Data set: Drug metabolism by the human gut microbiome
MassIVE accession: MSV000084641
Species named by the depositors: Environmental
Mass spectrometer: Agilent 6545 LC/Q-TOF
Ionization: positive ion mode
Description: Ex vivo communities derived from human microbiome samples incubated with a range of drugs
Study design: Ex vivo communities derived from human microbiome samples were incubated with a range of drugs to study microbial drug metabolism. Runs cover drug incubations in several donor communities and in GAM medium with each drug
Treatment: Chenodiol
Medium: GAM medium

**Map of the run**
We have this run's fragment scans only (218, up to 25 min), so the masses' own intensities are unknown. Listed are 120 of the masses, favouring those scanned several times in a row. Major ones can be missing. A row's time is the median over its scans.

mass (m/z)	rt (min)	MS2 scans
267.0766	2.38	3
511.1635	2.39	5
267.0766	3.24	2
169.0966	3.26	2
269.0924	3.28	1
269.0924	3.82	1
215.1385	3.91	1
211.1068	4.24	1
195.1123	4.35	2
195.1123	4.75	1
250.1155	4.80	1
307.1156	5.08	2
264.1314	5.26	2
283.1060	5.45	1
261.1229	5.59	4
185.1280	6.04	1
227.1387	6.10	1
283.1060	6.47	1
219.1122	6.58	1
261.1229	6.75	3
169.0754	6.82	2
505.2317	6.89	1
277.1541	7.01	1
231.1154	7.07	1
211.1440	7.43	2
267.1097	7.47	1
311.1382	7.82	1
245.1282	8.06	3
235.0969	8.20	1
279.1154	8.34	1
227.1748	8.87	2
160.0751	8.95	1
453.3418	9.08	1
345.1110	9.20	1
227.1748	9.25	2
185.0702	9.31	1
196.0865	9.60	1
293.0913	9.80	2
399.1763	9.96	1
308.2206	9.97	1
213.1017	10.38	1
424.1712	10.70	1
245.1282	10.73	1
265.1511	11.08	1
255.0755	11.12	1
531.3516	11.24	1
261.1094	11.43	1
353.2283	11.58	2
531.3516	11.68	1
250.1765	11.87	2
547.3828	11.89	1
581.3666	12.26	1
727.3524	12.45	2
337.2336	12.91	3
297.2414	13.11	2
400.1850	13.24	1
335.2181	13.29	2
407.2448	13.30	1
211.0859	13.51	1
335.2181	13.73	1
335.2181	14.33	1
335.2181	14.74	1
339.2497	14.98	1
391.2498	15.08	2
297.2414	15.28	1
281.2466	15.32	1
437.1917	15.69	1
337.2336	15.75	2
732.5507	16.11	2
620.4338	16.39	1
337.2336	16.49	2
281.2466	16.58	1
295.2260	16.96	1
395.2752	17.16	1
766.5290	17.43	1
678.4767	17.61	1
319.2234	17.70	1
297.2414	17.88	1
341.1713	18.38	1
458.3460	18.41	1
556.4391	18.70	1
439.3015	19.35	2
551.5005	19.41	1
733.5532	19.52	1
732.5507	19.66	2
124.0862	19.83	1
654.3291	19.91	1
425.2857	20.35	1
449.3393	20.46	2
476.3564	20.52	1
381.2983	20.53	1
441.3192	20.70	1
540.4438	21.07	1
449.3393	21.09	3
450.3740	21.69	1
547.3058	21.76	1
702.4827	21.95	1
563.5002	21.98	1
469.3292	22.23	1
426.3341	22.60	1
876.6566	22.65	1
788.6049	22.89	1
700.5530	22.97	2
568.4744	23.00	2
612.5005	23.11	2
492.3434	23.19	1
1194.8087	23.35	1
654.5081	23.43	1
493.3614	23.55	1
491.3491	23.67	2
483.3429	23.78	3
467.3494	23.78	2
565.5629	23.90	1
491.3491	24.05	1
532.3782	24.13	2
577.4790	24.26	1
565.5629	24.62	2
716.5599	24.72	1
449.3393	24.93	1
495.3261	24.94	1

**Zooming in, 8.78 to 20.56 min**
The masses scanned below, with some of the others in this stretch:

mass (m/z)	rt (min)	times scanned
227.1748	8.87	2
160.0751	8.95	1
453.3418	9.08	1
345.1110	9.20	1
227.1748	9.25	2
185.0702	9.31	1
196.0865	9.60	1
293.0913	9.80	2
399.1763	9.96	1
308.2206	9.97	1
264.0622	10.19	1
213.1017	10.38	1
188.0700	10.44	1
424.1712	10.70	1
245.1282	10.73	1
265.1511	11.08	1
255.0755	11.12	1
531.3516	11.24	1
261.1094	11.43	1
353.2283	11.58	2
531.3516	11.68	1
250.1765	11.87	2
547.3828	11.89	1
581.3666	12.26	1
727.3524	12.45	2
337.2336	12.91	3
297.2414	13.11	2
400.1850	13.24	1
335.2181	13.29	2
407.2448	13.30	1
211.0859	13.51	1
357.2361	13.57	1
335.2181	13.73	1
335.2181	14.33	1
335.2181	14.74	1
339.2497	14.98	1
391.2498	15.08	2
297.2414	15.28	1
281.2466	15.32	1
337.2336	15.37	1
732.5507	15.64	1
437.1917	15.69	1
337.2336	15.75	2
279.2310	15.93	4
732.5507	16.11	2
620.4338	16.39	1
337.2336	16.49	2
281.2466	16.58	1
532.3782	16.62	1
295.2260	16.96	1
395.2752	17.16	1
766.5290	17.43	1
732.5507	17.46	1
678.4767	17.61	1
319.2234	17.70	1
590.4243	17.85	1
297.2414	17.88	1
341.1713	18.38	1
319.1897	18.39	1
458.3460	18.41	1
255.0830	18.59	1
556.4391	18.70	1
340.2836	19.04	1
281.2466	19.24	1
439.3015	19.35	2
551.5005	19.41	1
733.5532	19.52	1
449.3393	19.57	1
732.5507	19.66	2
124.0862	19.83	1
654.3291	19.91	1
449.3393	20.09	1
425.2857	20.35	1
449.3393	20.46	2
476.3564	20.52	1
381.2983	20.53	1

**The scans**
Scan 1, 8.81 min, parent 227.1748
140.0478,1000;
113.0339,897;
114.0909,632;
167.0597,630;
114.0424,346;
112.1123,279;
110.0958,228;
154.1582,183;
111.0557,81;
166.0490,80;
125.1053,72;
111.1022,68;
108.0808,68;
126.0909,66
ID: The ion is C12H23N2O2+. Estimated probability 0.99. Likely class: Carboxylic acids and derivatives.
Annotated peaks:
  108.0808 = C7H10N+ (C5H13NO2 lost)
  110.0958 = C7H12N+ (C5H11NO2 lost)
  111.0557 = C5H7N2O+ (C7H16O lost)
  112.1123 = C7H14N+ (C5H9NO2 lost)
  113.0339 = C4H5N2O2+ (C8H18 lost)
  114.0909 = C6H12NO+ (C6H11NO lost)
  126.0909 = C7H12NO+ (C5H11NO lost)
  154.1582 = C10H20N+ (C2H3NO2 lost)

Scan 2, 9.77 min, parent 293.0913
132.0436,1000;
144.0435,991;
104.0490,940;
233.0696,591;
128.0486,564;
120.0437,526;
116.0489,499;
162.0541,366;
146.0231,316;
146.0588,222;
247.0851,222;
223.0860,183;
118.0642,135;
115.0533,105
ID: Ion C17H13N2O3+, likely [M+H]+ of C17H12N2O3; structure open. Estimated probability 0.94.
Annotated peaks:
  104.0490 = C7H6N+ (C10H7NO3 lost)
  115.0533 = C9H7+ (C8H6N2O3 lost)
  116.0489 = C8H6N+ (C9H7NO3 lost)
  118.0642 = C8H8N+ (C9H5NO3 lost)
  120.0437 = C7H6NO+ (C10H7NO2 lost)
  128.0486 = C9H6N+ (C8H7NO3 lost)
  132.0436 = C8H6NO+ (C9H7NO2 lost)
  144.0435 = C9H6NO+ (C8H7NO2 lost)
  146.0588 = C9H8NO+ (C8H5NO2 lost)
  162.0541 = C9H8NO2+ (C8H5NO lost)
  223.0860 = C14H11N2O+ (C3H2O2 lost)
  233.0696 = C15H9N2O+ (C2H4O2 lost)
  247.0851 = C16H11N2O+ (CH2O2 lost)
Candidates for C17H12N2O3 [M+H]+, with the chance of each:
  O=C1CC2(O)c3ccccc3N3C(=O)c4ccccc4N1C32 30%
  O=C1C2ON=C(c3ccccc3)C2C(=O)N1c1ccccc1 4%
  none of these 66%

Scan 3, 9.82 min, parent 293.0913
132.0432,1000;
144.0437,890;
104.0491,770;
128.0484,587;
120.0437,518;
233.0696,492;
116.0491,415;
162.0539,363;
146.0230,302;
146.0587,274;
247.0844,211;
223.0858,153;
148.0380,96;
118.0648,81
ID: Ion C17H13N2O3+, likely [M+H]+ of C17H12N2O3; structure open. Estimated probability 0.94.
Annotated peaks:
  104.0491 = C7H6N+ (C10H7NO3 lost)
  116.0491 = C8H6N+ (C9H7NO3 lost)
  118.0648 = C8H8N+ (C9H5NO3 lost)
  120.0437 = C7H6NO+ (C10H7NO2 lost)
  128.0484 = C9H6N+ (C8H7NO3 lost)
  132.0432 = C8H6NO+ (C9H7NO2 lost)
  144.0437 = C9H6NO+ (C8H7NO2 lost)
  146.0587 = C9H8NO+ (C8H5NO2 lost)
  148.0380 = C8H6NO2+ (C9H7NO lost)
  162.0539 = C9H8NO2+ (C8H5NO lost)
  223.0858 = C14H11N2O+ (C3H2O2 lost)
  233.0696 = C15H9N2O+ (C2H4O2 lost)
  247.0844 = C16H11N2O+ (CH2O2 lost)
Candidates for C17H12N2O3 [M+H]+, with the chance of each:
  O=C1CC2(O)c3ccccc3N3C(=O)c4ccccc4N1C32 30%
  O=C1C2ON=C(c3ccccc3)C2C(=O)N1c1ccccc1 4%
  none of these 66%

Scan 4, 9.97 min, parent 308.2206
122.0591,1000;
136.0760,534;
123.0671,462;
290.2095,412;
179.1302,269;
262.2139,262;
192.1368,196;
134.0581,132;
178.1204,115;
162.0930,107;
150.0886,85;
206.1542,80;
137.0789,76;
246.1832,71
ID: The ion is C18H30NO3+. Estimated probability 1.00. Likely class: Pyridines and derivatives.
Annotated peaks:
  122.0591 = C7H8NO+ (C11H22O2 lost)
  136.0760 = C8H10NO+ (C10H20O2 lost)
  178.1204 = C11H16NO+ (C7H14O2 lost)
  192.1368 = C12H18NO+ (C6H12O2 lost)
  206.1542 = C13H20NO+ (C5H10O2 lost)
  246.1832 = C16H24NO+ (C2H6O2 lost)
  262.2139 = C17H28NO+ (CH2O2 lost)
  290.2095 = C18H28NO2+ (H2O lost)

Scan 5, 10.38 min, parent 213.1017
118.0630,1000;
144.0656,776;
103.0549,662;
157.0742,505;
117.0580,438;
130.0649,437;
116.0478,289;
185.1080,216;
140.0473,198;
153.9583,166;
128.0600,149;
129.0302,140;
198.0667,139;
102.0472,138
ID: Best ion formula, uncertain: C13H13N2O+. Estimated probability 0.53.
Annotated peaks:
  103.0549 = C8H7+ (C5H6N2O lost)
  116.0478 = C8H6N+ (C5H7NO lost)
  130.0649 = C9H8N+ (C4H5NO lost)
  157.0742 = C10H9N2+ (C3H4O lost)
  185.1080 = C12H13N2+ (CO lost)
Candidates for C13H12N2O [M+H]+, with the chance of each:
  cyclopropyl-(4-imidazol-1-ylphenyl)methanone, O=C(c1ccc(-n2ccnc2)cc1)C1CC1 10%
  1-phenyl-6,7-dihydro-5H-indazol-4-one, O=C1CCCc2c1cnn2-c1ccccc1 4%
  none of these 86%

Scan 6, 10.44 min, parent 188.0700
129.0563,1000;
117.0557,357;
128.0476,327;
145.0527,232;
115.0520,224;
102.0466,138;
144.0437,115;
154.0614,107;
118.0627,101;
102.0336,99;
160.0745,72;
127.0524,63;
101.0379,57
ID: The ion is C11H10NO2+. Estimated probability 1.00.
Annotated peaks:
  101.0379 = C8H5+ (C3H5NO2 lost)
  102.0336 = C7H4N+ (C4H6O2 lost)
  127.0524 = C10H7+ (CH3NO2 lost)
  128.0476 = C9H6N+ (C2H4O2 lost)
  144.0437 = C9H6NO+ (C2H4O lost)
  160.0745 = C10H10NO+ (CO lost)

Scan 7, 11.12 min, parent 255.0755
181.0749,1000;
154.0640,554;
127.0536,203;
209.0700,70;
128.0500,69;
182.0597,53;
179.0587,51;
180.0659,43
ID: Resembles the [M+H]+ spectrum of methyl 1-oxo-4-(1H-pyrrol-2-yl)-2H-isoquinoline-3-carboxylate (COC(=O)c1[nH]c(=O)c2ccccc2c1-c1ccc[nH]1, m/z 269.0921); the precursor differs by -CH2. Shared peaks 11, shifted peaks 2. Formula C14H10N2O3, [M+H]+. Reads as one CH2 fewer (demethylated form or lower homolog). The scaffold is a hypothesis.
Annotated peaks:
  127.0536 = C10H7+ (C4H4N2O3 lost)
  128.0500 = C9H6N+ (C5H5NO3 lost)
  154.0640 = C11H8N+ (C3H3NO3 lost)
  179.0587 = C12H7N2+ (C2H4O3 lost)
  181.0749 = C12H9N2+ (C2H2O3 lost)
  209.0700 = C13H9N2O+ (CH2O2 lost)

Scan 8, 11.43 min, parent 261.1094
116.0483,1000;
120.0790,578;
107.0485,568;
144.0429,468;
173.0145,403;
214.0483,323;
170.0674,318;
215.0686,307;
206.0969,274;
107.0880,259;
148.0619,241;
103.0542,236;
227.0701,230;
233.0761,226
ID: Precursor loses C2H4 to 233.0761. Fragments with one fitting formula: 103.0542 C8H7+. No confident formula. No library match.

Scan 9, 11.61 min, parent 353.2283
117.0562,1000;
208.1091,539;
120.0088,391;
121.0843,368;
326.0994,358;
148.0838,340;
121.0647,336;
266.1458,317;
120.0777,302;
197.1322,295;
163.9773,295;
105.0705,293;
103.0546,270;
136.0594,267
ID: Fragments with one fitting formula: 121.0843 C5H13O3+, 105.0705 C8H9+, 103.0546 C8H7+. No confident formula. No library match.

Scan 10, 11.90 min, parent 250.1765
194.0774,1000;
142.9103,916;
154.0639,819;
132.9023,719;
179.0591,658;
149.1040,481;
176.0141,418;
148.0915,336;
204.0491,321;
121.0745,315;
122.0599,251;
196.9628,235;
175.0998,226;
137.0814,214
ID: Best ion formula, uncertain: C13H25NNaO2+. This ion alone may not settle the call. Much of the strong signal is not assigned to this ion.

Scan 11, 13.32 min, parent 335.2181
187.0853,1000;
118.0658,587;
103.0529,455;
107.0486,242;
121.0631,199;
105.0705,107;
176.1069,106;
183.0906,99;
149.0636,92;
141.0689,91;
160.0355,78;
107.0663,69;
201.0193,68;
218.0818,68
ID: Fragments with one fitting formula: 118.0658 C8H8N+, 105.0705 C8H9+. No confident formula. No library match.

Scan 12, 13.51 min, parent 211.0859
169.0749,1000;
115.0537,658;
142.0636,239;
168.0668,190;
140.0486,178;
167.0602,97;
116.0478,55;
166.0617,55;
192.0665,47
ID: Ion C13H11N2O+, likely [M+H]+ of C13H10N2O; structure open. Estimated probability 0.88.
Annotated peaks:
  115.0537 = C9H7+ (C4H4N2O lost)
  116.0478 = C8H6N+ (C5H5NO lost)
  140.0486 = C10H6N+ (C3H5NO lost)
  142.0636 = C10H8N+ (C3H3NO lost)
  167.0602 = C11H7N2+ (C2H4O lost)
  169.0749 = C11H9N2+ (C2H2O lost)

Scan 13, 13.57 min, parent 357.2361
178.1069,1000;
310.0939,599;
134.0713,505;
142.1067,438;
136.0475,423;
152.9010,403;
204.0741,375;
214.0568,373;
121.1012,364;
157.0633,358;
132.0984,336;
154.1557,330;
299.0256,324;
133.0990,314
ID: Precursor loses C8H13NO5 to 154.1557. Fragments with one fitting formula: 121.1012 C9H13+. No confident formula. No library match.

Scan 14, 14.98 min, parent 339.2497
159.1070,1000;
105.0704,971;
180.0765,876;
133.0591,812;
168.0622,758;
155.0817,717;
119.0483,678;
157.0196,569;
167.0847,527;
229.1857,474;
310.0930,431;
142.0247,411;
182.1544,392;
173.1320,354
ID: Fragments with one fitting formula: 105.0704 C8H9+. No confident formula. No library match.

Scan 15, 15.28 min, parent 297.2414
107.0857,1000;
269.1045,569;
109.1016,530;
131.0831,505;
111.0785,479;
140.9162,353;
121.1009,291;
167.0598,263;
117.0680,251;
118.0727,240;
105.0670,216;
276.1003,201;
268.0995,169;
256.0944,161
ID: Best ion formula, uncertain: C18H33O3+. Much of the strong signal is not assigned to this ion.

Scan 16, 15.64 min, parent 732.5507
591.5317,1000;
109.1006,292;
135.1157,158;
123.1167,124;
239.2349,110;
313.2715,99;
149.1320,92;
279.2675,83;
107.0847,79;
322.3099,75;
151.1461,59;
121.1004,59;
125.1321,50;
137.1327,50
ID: Fragments are those of a phosphatidylethanolamine. Mass fits PE 35:1, C40H78NO8P, as [M+H]+.
Annotated peaks:
  107.0847 = C8H11+
  109.1006 = C8H13+
  121.1004 = C9H13+
  123.1167 = C9H15+
  125.1321 = C9H17+
  135.1157 = C10H15+
  137.1327 = C10H17+
  149.1320 = C11H17+
  239.2349 = C16H31O+
  279.2675 = C19H35O+
  313.2715 = C19H37O3+
  322.3099 = C21H40NO+
  591.5317 = C38H71O4+ (C2H8NO4P lost)

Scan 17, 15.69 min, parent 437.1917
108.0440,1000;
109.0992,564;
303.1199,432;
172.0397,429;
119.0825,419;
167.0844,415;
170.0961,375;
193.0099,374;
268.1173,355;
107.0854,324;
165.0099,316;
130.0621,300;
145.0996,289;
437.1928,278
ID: Fragments with one fitting formula: 170.0961 C12H12N+, 107.0854 C8H11+. No confident formula. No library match.

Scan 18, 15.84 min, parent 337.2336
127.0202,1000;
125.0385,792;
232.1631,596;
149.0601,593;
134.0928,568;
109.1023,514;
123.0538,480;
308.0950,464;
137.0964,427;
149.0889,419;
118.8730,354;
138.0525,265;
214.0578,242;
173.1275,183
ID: Best ion formula, uncertain: C18H34NaO4+. This ion alone may not settle the call. Much of the strong signal is not assigned to this ion.

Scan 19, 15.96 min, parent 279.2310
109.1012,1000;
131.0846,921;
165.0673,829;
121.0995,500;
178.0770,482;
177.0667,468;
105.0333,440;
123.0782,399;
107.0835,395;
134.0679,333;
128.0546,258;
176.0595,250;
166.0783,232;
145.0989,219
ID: Best ion formula, uncertain: C18H31O2+. Much of the strong signal is not assigned to this ion.

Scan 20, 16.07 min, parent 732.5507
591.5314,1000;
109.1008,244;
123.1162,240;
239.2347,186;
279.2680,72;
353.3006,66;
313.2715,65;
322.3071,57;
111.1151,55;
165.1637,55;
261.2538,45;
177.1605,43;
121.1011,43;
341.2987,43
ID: Lipid: PE 35:1 (C40H78NO8P, [M+H]+).
Annotated peaks:
  109.1008 = C8H13+
  111.1151 = C8H15+
  121.1011 = C9H13+
  123.1162 = C9H15+
  165.1637 = C12H21+
  239.2347 = C16H31O+
  279.2680 = C19H35O+
  313.2715 = C19H37O3+
  322.3071 = C21H40NO+
  353.3006 = C22H41O3+
  591.5314 = C38H71O4+ (C2H8NO4P lost)

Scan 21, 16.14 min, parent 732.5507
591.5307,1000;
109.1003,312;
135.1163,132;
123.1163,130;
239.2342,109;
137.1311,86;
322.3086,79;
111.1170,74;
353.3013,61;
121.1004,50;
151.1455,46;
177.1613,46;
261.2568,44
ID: phosphatidylethanolamine; PE 35:1; C40H78NO8P; [M+H]+.
Annotated peaks:
  109.1003 = C8H13+
  111.1170 = C8H15+
  121.1004 = C9H13+
  123.1163 = C9H15+
  135.1163 = C10H15+
  137.1311 = C10H17+
  239.2342 = C16H31O+
  261.2568 = C19H33+
  322.3086 = C21H40NO+
  353.3013 = C22H41O3+
  591.5307 = C38H71O4+ (C2H8NO4P lost)

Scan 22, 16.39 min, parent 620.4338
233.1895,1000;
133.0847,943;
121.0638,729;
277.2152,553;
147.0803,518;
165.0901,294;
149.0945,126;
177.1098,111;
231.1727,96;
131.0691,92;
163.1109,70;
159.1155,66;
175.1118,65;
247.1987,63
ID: Tentatively CCCCCCCCc1ccc(OCCOCCOCCOCCOCCOCCOCCOCCOCCO)cc1 or a related isomer (C32H58O10, [M+NH4]+). Estimated probability 0.52. Likely class: Benzene and substituted derivatives.
Annotated peaks:
  121.0638 = C8H9O+
  131.0691 = C6H11O3+
  133.0847 = C6H13O3+
  147.0803 = C10H11O+
  149.0945 = C10H13O+
  159.1155 = C12H15+
  163.1109 = C11H15O+
  165.0901 = C10H13O2+
  175.1118 = C12H15O+
  231.1727 = C16H23O+
  233.1895 = C16H25O+
  277.2152 = C18H29O2+

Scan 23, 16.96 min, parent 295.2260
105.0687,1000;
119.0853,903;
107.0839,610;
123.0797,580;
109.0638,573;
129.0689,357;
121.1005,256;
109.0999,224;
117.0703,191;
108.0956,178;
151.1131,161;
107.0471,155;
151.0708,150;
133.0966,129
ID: Ion C18H31O3+, likely [M+H]+ of C18H30O3; structure open. Estimated probability 0.96.
Annotated peaks:
  105.0687 = C8H9+ (C10H22O3 lost)
  107.0839 = C8H11+ (C10H20O3 lost)
  109.0638 = C7H9O+ (C11H22O2 lost)
  109.0999 = C8H13+ (C10H18O3 lost)
  117.0703 = C9H9+
  119.0853 = C9H11+ (C9H20O3 lost)
  121.1005 = C9H13+ (C9H18O3 lost)
  123.0797 = C8H11O+ (C10H20O2 lost)
  129.0689 = C10H9+

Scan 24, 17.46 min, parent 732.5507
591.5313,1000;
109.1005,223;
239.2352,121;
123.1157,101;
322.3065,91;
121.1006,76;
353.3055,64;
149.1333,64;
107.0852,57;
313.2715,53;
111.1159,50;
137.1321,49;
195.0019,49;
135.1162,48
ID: Fragments are those of a phosphatidylethanolamine. Mass fits PE 35:1, C40H78NO8P, as [M+H]+.
Annotated peaks:
  107.0852 = C8H11+
  109.1005 = C8H13+
  111.1159 = C8H15+
  121.1006 = C9H13+
  123.1157 = C9H15+
  135.1162 = C10H15+
  137.1321 = C10H17+
  149.1333 = C11H17+
  239.2352 = C16H31O+
  313.2715 = C19H37O3+
  322.3065 = C21H40NO+
  353.3055 = C22H41O3+
  591.5313 = C38H71O4+ (C2H8NO4P lost)

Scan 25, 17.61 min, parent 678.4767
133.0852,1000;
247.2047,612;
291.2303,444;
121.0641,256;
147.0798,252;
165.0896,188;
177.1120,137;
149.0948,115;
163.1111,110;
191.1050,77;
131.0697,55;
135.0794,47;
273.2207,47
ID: Best formula C35H64O11 as [M+NH4]+; not identified further.
Annotated peaks:
  121.0641 = C8H9O+
  131.0697 = C6H11O3+
  133.0852 = C6H13O3+
  135.0794 = C9H11O+
  147.0798 = C10H11O+
  149.0948 = C10H13O+
  163.1111 = C11H15O+
  165.0896 = C10H13O2+
  177.1120 = C8H17O4+
  191.1050 = C12H15O2+
  247.2047 = C17H27O+
  273.2207 = C19H29O+
  291.2303 = C19H31O2+

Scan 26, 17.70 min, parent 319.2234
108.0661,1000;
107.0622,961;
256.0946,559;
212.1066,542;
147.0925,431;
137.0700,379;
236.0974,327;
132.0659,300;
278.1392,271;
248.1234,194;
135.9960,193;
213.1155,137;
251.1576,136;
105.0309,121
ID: Best ion formula, uncertain: C18H32NaO3+. This ion alone may not settle the call. Much of the strong signal is not assigned to this ion.

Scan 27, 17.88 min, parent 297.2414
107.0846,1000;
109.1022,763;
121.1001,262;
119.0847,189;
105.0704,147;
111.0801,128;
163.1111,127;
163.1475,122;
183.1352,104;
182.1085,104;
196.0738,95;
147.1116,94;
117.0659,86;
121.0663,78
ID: Ion C18H33O3+, likely [M+H]+ of C18H32O3; structure open. Estimated probability 0.75.
Annotated peaks:
  105.0704 = C8H9+
  107.0846 = C8H11+ (C10H22O3 lost)
  109.1022 = C8H13+ (C10H20O3 lost)
  111.0801 = C7H11O+ (C11H22O2 lost)
  119.0847 = C9H11+
  121.1001 = C9H13+ (C9H20O3 lost)
  163.1111 = C11H15O+
  163.1475 = C12H19+ (C6H14O3 lost)

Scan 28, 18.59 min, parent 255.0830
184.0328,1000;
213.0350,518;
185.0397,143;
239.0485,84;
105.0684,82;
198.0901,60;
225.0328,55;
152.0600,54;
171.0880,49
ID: Ion C16H15OS+, likely [M+H]+ of C16H14OS; structure open. Estimated probability 0.96. Likely class: Benzothiophenes.
Annotated peaks:
  105.0684 = C8H9+ (C8H6OS lost)
  185.0397 = C12H9S+ (C4H6O lost)
  213.0350 = C13H9OS+ (C3H6 lost)
Candidates for C16H14OS [M+H]+, with the chance of each:
  2-Isopropylthioxanthone, CC(C)c1ccc2sc3ccccc3c(=O)c2c1 38%
  none of these 62%

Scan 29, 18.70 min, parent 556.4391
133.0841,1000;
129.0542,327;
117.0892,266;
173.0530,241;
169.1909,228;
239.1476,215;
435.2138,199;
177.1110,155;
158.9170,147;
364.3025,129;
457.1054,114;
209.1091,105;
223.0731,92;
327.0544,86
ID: Ion C28H62NO9+, likely [M+NH4]+ of C28H58O9; structure open. Estimated probability 0.88.
Annotated peaks:
  117.0892 = C6H13O2+
  129.0542 = C6H9O3+
  133.0841 = C6H13O3+
  177.1110 = C8H17O4+
  239.1476 = C10H23O6+
  364.3025 = C19H42NO5+ (C9H20O4 lost)
Candidates for C28H58O9 [M+NH4]+, with the chance of each:
  Octaethylene glycol monododecyl ether, CCCCCCCCCCCCOCCOCCOCCOCCOCCOCCOCCOCCO 46%
  CCCCCCCCCCCCC(O)COCCOCCOCCOCCOCCOCCOCCO 3%
  none of these 51%

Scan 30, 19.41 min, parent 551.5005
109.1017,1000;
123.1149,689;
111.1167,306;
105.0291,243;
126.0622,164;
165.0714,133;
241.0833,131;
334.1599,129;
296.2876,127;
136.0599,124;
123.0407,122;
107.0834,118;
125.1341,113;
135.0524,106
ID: Fragments with one fitting formula: 111.1167 C8H15+, 109.1017 C8H13+. No confident formula. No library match.

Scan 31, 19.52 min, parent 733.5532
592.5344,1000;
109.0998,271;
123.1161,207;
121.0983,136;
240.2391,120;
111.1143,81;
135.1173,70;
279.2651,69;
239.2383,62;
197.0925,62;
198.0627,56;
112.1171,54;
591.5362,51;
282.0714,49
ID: Best ion formula, uncertain: C39H78N2O8P+. Estimated probability 0.74. Likely class: Glycerophospholipids.
Annotated peaks:
  109.0998 = C8H13+
  123.1161 = C9H15+
  135.1173 = C10H15+
  279.2651 = C19H35O+
  282.0714 = C9H17NO7P+
Candidates for C39H77N2O8P [M+H]+, with the chance of each:
  CCCCCCCCC=CCCCCCCCC(=O)OCC(COP(=O)(O)OCCN)OC(=O)CCCCC(N)CCCCCCCCCC 15%
  none of these 85%

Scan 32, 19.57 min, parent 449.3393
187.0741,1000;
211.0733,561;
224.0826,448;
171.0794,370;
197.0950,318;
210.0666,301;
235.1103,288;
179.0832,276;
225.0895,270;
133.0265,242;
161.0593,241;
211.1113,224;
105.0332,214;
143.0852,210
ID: Ion C31H45O2+, likely [M+H]+ of C31H44O2; structure open. Estimated probability 0.77. Likely class: Prenol lipids.
Annotated peaks:
  105.0332 = C7H5O+
  133.0265 = C8H5O2+
  143.0852 = C11H11+
  161.0593 = C10H9O2+
  171.0794 = C12H11O+
  187.0741 = C12H11O2+
  197.0950 = C14H13O+
  211.0733 = C14H11O2+
  211.1113 = C15H15O+
  225.0895 = C15H13O2+
  235.1103 = C17H15O+
Candidates, with the chance of each:
  CC(=CCC1=C(C)C(=O)c2ccccc2C1=O)CCC=C(C)CCCC(C)CCCC(C)C as [M+H]+ 27%
  Phytonadione epoxide, (E,2S,3R)-, CC(=CCC12OC1(C)C(=O)c1ccccc1C2=O)CCCC(C)CCCC(C)CCCC(C)C as [M+H-H2O]+ 9%
  none of these 64%

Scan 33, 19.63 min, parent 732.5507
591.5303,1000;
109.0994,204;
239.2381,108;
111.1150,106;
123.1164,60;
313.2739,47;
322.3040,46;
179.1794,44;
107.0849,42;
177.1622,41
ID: Lipid: PE 35:1 (C40H78NO8P, [M+H]+).
Annotated peaks:
  107.0849 = C8H11+
  109.0994 = C8H13+
  111.1150 = C8H15+
  123.1164 = C9H15+
  177.1622 = C13H21+
  179.1794 = C13H23+
  239.2381 = C16H31O+
  313.2739 = C19H37O3+
  591.5303 = C38H71O4+ (C2H8NO4P lost)

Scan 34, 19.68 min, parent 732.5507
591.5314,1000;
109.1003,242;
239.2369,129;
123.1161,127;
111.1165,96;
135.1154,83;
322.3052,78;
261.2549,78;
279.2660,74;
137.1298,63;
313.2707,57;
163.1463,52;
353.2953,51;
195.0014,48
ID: PE 35:1, C40H78NO8P, [M+H]+; phosphatidylethanolamine by its class-specific fragments.
Annotated peaks:
  109.1003 = C8H13+
  111.1165 = C8H15+
  123.1161 = C9H15+
  135.1154 = C10H15+
  163.1463 = C12H19+
  239.2369 = C16H31O+
  261.2549 = C19H33+
  279.2660 = C19H35O+
  313.2707 = C19H37O3+
  591.5314 = C38H71O4+ (C2H8NO4P lost)

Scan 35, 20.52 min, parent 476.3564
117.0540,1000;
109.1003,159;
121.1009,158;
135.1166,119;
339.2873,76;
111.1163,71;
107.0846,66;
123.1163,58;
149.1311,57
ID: Ion C25H50NO7+, likely [M+NH4]+ of C25H46O7; structure open. Estimated probability 1.00.
Annotated peaks:
  107.0846 = C8H11+
  109.1003 = C8H13+
  111.1163 = C8H15+
  117.0540 = C5H9O3+
  121.1009 = C9H13+
  123.1163 = C9H15+
  135.1166 = C10H15+
  149.1311 = C11H17+
  339.2873 = C21H39O3+ (C4H11NO4 lost)

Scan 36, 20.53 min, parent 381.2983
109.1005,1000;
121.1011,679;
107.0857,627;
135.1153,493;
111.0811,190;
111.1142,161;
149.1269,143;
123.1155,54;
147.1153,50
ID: The ion is C23H41O4+. Estimated probability 1.00.
Annotated peaks:
  107.0857 = C8H11+
  109.1005 = C8H13+
  111.0811 = C7H11O+
  121.1011 = C9H13+
  123.1155 = C9H15+
  135.1153 = C10H15+
  147.1153 = C11H15+

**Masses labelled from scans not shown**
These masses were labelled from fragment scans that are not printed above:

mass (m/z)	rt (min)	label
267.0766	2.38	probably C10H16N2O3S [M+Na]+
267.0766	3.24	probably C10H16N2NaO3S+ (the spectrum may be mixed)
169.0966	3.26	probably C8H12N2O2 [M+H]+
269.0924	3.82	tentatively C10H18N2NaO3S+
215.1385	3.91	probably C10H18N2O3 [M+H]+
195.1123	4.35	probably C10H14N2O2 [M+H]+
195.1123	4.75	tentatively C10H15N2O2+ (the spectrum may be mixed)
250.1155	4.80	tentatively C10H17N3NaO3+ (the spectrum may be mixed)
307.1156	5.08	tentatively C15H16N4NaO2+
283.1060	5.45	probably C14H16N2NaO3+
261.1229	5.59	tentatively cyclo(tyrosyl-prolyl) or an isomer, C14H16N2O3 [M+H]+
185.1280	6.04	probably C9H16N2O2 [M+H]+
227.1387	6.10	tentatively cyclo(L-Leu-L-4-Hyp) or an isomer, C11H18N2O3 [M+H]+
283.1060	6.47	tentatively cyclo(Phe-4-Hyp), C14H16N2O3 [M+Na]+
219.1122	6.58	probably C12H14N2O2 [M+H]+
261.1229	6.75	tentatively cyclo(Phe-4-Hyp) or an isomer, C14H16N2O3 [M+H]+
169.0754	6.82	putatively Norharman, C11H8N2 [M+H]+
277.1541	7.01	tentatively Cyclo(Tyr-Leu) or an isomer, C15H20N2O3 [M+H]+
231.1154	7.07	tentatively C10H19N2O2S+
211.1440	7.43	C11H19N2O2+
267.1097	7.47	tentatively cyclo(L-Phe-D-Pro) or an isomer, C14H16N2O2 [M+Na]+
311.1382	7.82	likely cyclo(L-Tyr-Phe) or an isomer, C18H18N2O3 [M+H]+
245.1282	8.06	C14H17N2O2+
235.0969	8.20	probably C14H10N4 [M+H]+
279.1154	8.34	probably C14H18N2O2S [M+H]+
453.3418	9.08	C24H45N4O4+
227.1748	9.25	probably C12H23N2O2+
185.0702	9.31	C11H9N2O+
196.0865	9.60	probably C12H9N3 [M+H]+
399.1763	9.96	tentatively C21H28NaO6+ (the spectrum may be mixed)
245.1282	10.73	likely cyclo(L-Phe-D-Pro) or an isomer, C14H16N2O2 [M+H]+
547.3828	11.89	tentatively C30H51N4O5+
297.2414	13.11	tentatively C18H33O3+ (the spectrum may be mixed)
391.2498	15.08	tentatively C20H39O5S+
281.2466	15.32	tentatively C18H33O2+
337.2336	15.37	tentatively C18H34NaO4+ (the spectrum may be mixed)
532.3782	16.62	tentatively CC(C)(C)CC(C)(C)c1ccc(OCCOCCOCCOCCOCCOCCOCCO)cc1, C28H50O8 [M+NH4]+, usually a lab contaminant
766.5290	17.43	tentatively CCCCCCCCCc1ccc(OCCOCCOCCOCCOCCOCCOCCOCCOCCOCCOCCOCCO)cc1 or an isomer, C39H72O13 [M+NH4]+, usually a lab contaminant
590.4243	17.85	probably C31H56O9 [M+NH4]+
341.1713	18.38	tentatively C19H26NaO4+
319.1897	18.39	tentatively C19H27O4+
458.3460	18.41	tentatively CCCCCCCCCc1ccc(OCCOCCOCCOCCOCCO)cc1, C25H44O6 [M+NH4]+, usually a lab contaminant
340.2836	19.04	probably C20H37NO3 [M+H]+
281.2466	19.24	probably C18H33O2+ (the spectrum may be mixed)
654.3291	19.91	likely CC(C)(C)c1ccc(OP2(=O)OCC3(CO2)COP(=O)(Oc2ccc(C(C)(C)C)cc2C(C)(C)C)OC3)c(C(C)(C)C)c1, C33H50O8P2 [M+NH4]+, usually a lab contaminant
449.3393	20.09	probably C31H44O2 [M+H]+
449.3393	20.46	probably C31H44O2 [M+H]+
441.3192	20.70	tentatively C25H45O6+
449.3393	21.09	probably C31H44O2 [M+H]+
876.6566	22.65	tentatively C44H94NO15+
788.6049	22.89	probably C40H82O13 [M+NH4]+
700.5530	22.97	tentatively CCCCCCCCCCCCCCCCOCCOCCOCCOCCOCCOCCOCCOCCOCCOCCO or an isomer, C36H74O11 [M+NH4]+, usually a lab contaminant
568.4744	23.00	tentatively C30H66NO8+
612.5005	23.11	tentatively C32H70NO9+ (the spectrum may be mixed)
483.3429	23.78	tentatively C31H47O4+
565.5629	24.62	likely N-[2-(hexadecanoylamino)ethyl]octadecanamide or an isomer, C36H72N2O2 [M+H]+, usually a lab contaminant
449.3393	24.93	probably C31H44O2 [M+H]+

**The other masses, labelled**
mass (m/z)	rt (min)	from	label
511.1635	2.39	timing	probably [2M+Na]+ of the molecule that gives 267.0766 (C10H16N2O3S)
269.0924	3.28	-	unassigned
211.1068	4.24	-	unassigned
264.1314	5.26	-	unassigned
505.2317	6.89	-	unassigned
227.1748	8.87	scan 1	C12H23N2O2+
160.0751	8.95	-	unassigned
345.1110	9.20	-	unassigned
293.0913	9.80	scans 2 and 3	probably C17H12N2O3 [M+H]+
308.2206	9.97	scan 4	C18H30NO3+
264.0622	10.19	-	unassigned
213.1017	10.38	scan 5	tentatively C13H13N2O+
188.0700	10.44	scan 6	C11H10NO2+
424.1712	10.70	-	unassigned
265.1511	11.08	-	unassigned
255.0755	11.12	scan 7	probably C14H10N2O3 [M+H]+
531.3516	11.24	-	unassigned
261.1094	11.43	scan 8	unassigned
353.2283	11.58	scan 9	unassigned
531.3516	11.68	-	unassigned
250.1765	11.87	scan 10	tentatively C13H25NNaO2+ (the spectrum may be mixed)
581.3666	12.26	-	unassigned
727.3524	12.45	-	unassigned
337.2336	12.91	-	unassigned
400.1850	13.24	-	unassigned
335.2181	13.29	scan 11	unassigned
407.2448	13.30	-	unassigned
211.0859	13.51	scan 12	probably C13H10N2O [M+H]+
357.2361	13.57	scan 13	unassigned
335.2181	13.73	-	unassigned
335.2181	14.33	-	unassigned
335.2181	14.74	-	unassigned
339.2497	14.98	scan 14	unassigned
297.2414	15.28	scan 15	tentatively C18H33O3+ (the spectrum may be mixed)
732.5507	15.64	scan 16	PE 35:1, C40H78NO8P [M+H]+
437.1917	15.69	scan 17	unassigned
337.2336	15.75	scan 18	tentatively C18H34NaO4+ (the spectrum may be mixed)
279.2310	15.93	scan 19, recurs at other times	tentatively C18H31O2+ (the spectrum may be mixed) (perhaps background, or a peak's tail)
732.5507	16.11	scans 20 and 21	PE 35:1, C40H78NO8P [M+H]+
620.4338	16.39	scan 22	tentatively CCCCCCCCc1ccc(OCCOCCOCCOCCOCCOCCOCCOCCOCCO)cc1 or an isomer, C32H58O10 [M+NH4]+, usually a lab contaminant
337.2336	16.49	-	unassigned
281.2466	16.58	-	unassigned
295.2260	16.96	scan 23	probably C18H30O3 [M+H]+
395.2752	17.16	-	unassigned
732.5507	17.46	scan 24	PE 35:1, C40H78NO8P [M+H]+
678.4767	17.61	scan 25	probably C35H64O11 [M+NH4]+
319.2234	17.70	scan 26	tentatively C18H32NaO3+ (the spectrum may be mixed)
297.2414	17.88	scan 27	probably C18H32O3 [M+H]+
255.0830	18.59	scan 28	probably C16H14OS [M+H]+
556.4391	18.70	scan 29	probably C28H58O9 [M+NH4]+
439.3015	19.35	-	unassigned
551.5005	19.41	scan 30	unassigned
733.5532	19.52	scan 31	tentatively C39H78N2O8P+
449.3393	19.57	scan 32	probably C31H44O2 [M+H]+
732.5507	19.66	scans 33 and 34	PE 35:1, C40H78NO8P [M+H]+
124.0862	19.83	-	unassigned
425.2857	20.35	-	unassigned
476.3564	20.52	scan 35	probably C25H46O7 [M+NH4]+
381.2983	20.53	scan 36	C23H41O4+
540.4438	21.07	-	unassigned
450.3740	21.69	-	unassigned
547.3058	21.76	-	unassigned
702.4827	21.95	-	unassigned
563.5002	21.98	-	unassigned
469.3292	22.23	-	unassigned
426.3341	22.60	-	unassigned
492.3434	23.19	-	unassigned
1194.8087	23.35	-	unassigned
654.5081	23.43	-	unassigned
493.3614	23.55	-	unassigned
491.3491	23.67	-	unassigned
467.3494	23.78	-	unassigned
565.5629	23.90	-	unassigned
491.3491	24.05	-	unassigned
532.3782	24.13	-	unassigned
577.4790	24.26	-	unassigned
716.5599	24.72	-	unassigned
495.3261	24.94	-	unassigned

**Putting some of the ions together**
- At 2.38 min, 2 masses probably come from one molecule, C10H16N2O3S: 267.0766 [M+Na]+ and 511.1635 [2M+Na]+.